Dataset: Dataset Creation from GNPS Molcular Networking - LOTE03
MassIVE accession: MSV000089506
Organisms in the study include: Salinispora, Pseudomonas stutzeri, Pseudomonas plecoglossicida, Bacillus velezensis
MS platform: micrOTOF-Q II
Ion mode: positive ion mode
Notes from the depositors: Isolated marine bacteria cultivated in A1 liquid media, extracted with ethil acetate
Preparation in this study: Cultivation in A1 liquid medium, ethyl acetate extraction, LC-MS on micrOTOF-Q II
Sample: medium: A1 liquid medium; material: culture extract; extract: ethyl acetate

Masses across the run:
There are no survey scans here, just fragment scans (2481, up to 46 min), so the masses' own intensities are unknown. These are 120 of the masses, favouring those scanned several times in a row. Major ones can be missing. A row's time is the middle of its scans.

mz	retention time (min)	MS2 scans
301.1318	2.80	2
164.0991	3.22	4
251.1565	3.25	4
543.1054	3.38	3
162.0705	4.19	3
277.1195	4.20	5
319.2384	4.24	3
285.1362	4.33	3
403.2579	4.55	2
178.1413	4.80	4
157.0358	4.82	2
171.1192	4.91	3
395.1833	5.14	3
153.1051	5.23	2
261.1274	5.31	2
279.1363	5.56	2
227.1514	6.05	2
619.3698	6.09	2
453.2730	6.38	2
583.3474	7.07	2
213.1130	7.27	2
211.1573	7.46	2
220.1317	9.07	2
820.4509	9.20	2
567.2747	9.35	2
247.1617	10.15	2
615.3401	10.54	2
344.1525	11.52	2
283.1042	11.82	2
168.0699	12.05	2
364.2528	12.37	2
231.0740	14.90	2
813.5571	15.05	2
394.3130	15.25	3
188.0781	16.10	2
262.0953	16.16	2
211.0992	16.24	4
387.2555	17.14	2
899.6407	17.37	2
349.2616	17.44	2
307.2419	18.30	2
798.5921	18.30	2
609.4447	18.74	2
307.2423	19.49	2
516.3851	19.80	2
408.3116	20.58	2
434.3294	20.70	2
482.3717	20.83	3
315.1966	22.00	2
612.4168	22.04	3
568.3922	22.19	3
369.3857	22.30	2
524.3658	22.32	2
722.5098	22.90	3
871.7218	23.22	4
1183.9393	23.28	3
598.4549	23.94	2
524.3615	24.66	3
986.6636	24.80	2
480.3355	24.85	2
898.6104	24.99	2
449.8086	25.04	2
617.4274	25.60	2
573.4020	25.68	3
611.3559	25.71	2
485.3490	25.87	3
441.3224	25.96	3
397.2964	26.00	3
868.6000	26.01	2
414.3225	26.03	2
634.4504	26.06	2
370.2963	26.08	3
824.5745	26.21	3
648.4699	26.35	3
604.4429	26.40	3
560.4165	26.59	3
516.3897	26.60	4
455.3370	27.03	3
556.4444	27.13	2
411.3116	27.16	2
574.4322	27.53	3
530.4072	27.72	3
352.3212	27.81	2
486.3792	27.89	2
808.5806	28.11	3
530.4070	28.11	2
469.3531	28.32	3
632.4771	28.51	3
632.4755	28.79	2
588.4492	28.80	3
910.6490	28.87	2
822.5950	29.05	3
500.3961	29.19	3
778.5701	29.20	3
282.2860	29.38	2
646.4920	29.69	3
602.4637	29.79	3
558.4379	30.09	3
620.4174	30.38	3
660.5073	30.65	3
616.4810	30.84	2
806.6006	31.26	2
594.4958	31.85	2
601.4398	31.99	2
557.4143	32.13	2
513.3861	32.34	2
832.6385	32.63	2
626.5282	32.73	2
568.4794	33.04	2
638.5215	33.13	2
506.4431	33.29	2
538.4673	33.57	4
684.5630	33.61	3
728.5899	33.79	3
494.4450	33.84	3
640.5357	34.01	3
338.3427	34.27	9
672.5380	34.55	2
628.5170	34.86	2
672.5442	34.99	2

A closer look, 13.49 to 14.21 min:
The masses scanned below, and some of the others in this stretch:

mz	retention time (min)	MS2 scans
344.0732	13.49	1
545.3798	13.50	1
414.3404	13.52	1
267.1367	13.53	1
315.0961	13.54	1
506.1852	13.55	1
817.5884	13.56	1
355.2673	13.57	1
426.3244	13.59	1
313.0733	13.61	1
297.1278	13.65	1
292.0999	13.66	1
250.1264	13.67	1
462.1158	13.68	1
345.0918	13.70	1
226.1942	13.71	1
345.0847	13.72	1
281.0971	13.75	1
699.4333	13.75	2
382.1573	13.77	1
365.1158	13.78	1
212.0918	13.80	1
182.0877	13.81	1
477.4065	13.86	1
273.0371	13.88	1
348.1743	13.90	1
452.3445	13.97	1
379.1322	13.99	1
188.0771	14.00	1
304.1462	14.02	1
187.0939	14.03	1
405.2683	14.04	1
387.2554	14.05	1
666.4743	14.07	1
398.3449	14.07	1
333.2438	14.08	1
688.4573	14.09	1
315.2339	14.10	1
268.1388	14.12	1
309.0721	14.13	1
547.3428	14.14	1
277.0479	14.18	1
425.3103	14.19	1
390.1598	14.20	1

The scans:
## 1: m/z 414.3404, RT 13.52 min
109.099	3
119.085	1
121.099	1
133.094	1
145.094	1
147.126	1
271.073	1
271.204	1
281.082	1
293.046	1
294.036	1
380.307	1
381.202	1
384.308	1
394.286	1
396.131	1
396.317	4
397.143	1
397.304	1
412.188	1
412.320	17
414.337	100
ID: Tentative formulas, best first: C27H44NO2+ 0.28.

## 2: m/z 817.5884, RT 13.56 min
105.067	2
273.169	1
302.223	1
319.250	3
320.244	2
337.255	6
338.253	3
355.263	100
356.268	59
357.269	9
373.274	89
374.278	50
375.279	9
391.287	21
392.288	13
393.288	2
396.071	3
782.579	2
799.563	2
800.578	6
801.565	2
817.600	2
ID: The ion is C48H81O10+. (p = 1.00). Class: Steroids and steroid derivatives.
Peaks:
391.287: C24H39O4+
373.274: C24H37O3+
355.263: C24H35O2+

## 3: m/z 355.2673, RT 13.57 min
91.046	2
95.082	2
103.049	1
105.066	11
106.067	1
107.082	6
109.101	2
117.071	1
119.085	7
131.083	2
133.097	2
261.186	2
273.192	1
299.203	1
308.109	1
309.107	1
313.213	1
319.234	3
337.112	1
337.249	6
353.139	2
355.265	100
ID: Tentative composition C24H35O2+. This spectrum alone may not be enough to confirm it.

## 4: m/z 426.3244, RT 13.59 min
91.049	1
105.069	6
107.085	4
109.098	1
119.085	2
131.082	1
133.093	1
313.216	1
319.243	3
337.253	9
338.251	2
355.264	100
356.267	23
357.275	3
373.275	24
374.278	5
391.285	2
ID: Tentative: cholic acid (C24H40O5, [M+NH4]+), CC(CCC(=O)O)C1CCC2C3C(O)CC4CC(O)CCC4(C)C3CC(O)C12C, or a close isomer. (Lipids and lipid-like molecules / Steroids and steroid derivatives).
Peaks:
391.285: C24H39O4+ (H2O + NH3 lost)
373.275: C24H37O3+ (2 H2O + NH3 lost)
355.264: C24H35O2+
338.251: C23H32NO+
337.253: C24H33O+

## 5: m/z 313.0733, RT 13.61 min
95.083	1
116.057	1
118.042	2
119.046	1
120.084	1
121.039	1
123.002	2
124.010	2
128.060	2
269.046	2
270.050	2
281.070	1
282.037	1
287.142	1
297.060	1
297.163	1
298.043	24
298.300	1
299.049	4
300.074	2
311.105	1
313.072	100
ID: Likely formula C17H12O6 ([M+H]+, ion C17H13O6+).

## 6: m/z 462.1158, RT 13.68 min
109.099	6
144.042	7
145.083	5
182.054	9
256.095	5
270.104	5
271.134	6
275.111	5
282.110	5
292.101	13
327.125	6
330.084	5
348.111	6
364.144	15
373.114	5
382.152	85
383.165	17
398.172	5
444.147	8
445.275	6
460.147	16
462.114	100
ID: Tentative formulas, best first: C21H24N3O5S2+ 0.09.

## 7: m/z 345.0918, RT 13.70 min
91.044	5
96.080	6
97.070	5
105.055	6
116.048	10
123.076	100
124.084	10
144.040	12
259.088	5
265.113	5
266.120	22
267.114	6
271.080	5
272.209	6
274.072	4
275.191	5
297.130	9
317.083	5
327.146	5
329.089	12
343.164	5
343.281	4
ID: Tentative formulas, best first: C17H17N2O4S+ 0.44.

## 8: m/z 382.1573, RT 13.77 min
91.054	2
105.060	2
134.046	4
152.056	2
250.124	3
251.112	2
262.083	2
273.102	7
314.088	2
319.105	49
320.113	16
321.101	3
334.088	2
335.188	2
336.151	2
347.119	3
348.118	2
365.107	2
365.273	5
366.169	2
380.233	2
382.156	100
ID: The ion is C16H24N5O4S+. A better scan would help confirm this.

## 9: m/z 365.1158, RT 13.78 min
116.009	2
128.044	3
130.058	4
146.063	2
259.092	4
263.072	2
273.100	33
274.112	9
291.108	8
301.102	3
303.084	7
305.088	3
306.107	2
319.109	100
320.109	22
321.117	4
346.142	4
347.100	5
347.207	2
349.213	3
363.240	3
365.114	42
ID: Likely formula C20H16N2O5 ([M+H]+, ion C20H17N2O5+). (p = 0.70).
Peaks:
365.114: C20H17N2O5+ precursor
347.100: C20H15N2O4+ (H2O lost)
319.109: C19H15N2O3+ (CH2O2 lost)
273.100: C18H13N2O+ (C2H4O4 lost)

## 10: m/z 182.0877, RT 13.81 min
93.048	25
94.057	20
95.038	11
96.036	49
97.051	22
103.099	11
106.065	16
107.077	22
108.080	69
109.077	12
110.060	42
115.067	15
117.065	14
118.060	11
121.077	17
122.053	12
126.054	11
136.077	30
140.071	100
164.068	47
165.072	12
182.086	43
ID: Small ions: 109.077 C6H9N2+.

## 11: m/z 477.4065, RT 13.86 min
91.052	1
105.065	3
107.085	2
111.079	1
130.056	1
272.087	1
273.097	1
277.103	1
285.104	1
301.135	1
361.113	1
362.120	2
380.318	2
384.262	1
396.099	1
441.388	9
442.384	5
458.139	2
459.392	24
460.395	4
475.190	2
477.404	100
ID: Tentative composition C29H53N2O3+. (p = 0.59).
Peaks:
477.404: C29H53N2O3+ precursor
459.392: C29H51N2O2+ (H2O lost)
441.388: C29H49N2O+ (2 H2O lost)
380.318: C23H42NO3+ (C6H11N lost)
111.079: C7H11O+
107.085: C8H11+
105.065: C3H9N2O2+
91.052: C2H7N2O2+

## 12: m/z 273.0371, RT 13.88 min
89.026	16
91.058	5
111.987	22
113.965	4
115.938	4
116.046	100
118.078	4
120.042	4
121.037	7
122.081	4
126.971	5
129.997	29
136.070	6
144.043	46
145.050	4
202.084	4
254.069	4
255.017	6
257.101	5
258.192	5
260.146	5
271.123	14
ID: Tentative formulas, best first: C10H13N2O3S2+ 0.24.

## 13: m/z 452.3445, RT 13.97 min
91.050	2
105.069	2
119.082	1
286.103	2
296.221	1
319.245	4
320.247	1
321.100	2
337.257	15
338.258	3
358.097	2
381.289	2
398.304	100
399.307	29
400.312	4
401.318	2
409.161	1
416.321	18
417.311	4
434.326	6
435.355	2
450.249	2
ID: Likely formula C26H45NO5 ([M+H]+, ion C26H46NO5+). (p = 0.98). Class: Steroids and steroid derivatives.
Peaks:
434.326: C26H44NO4+ (H2O lost)
416.321: C26H42NO3+ (2 H2O lost)
398.304: C26H40NO2+ (3 H2O lost)
337.257: C24H33O+

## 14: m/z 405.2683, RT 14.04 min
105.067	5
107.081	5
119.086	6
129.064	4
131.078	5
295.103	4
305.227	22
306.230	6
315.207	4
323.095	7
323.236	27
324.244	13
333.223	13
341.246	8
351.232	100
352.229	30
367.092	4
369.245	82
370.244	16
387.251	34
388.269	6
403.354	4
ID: [M+H]+ of C24H36O5; a weak lead is 3a-7,12-diketo-cholanic-acid, CC(CCC(=O)O)C1CCC2C3C(=O)CC4CC(O)CCC4(C)C3CC(=O)C12C or something close to it. (p = 0.69). Class: Steroids and steroid derivatives.
Peaks:
387.251: C24H35O4+ (H2O lost)
369.245: C24H33O3+ (2 H2O lost)
351.232: C24H31O2+ (3 H2O lost)
341.246: C23H33O2+ (CH2O2 + H2O lost)
333.223: C24H29O+
323.236: C23H31O+
305.227: C23H29+
119.086: C9H11+
Chance of each structure for C24H36O5 [M+H]+:
3a-7,12-diketo-cholanic-acid, CC(CCC(=O)O)C1CCC2C3C(=O)CC4CC(O)CCC4(C)C3CC(=O)C12C 31%
3alpha,11-Dihydroxy-12-oxo-5beta-chol-9(11)-en-24-oic Acid, CC(CCC(=O)O)C1CCC2C3CCC4CC(O)CCC4(C)C3=C(O)C(=O)C12C 7%
other 62%

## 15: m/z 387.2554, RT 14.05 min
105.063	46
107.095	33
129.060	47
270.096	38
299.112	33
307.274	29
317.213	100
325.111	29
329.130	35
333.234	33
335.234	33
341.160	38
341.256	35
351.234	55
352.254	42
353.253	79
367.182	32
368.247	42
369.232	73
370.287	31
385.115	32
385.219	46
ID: Tentative composition C24H35O4+. A better scan would help confirm this. Some main peaks are unassigned, so the spectrum may be mixed.

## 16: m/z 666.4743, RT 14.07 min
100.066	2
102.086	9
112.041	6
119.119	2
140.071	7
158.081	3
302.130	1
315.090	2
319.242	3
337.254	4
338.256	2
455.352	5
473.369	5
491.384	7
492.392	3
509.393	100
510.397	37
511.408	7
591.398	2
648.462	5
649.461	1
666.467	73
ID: Small ions: 112.041 C5H6NO2+. Tentative formulas, best first: C36H64N3O8+ 0.16.

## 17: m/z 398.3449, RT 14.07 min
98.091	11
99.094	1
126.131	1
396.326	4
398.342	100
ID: The ion is C27H44NO+. A better scan would help confirm this.

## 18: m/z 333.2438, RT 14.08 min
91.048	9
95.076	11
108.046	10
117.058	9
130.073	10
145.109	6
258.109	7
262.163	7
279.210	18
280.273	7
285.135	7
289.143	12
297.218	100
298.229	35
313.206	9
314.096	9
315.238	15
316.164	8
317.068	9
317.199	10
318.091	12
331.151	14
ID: Tentative composition C21H33O3+.

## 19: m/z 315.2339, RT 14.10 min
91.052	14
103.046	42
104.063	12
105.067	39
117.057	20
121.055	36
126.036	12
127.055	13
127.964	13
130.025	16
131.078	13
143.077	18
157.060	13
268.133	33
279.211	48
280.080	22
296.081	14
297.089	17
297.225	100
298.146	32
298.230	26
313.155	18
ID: Tentative composition C21H31O2+. Some main peaks are unassigned, so the spectrum may be mixed.

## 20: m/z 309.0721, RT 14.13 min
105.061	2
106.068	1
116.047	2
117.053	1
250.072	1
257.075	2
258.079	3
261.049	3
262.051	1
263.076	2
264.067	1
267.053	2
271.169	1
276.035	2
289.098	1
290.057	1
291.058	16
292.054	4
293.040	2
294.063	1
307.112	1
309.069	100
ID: Tentative formulas, best first: C14H14FN2O3S+ 0.46.

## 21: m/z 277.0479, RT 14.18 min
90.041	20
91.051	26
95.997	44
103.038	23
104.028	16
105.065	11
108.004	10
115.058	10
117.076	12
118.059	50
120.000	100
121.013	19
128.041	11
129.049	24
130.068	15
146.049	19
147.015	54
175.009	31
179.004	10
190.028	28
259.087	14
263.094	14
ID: Small ions: 103.038 C4H7O3+. Tentative formulas, best first: C10H11F2N2O3S+ 0.14.

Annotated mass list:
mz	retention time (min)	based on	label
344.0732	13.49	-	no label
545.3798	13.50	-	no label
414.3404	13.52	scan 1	no label
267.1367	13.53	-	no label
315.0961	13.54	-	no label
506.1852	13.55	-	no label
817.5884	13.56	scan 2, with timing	probably [2M+H]+ of the molecule that gives 426.3244 (tentatively cholic acid or an isomer)
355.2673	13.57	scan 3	tentatively C24H35O2+
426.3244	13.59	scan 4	tentatively cholic acid or an isomer, C24H40O5 [M+NH4]+
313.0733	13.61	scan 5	probably C17H12O6 [M+H]+
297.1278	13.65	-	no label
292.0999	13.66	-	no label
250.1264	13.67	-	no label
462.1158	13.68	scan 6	no label
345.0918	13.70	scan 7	no label
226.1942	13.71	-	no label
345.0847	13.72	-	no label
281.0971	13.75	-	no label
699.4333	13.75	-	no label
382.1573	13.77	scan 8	probably C16H24N5O4S+
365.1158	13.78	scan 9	probably C20H16N2O5 [M+H]+
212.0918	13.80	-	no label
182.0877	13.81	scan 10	no label
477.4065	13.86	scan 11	tentatively C29H53N2O3+
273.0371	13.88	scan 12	no label
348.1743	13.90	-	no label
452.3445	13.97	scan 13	probably C26H45NO5 [M+H]+
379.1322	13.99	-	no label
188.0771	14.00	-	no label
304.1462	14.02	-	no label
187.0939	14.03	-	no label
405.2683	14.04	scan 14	tentatively 3a-7,12-diketo-cholanic-acid or an isomer, C24H36O5 [M+H]+
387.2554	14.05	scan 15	tentatively C24H35O4+ (the spectrum may be mixed)
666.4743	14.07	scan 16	no label
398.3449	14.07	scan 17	probably C27H44NO+
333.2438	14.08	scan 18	tentatively C21H33O3+
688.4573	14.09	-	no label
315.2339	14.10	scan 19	tentatively C21H31O2+ (the spectrum may be mixed)
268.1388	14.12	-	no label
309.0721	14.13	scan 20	no label
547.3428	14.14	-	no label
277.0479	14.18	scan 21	no label
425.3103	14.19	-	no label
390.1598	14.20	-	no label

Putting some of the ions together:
- At 13.59 min, 2 masses probably come from one molecule, tentatively cholic acid or an isomer (C24H40O5): 426.3244 [M+NH4]+ and 817.5884 [2M+H]+.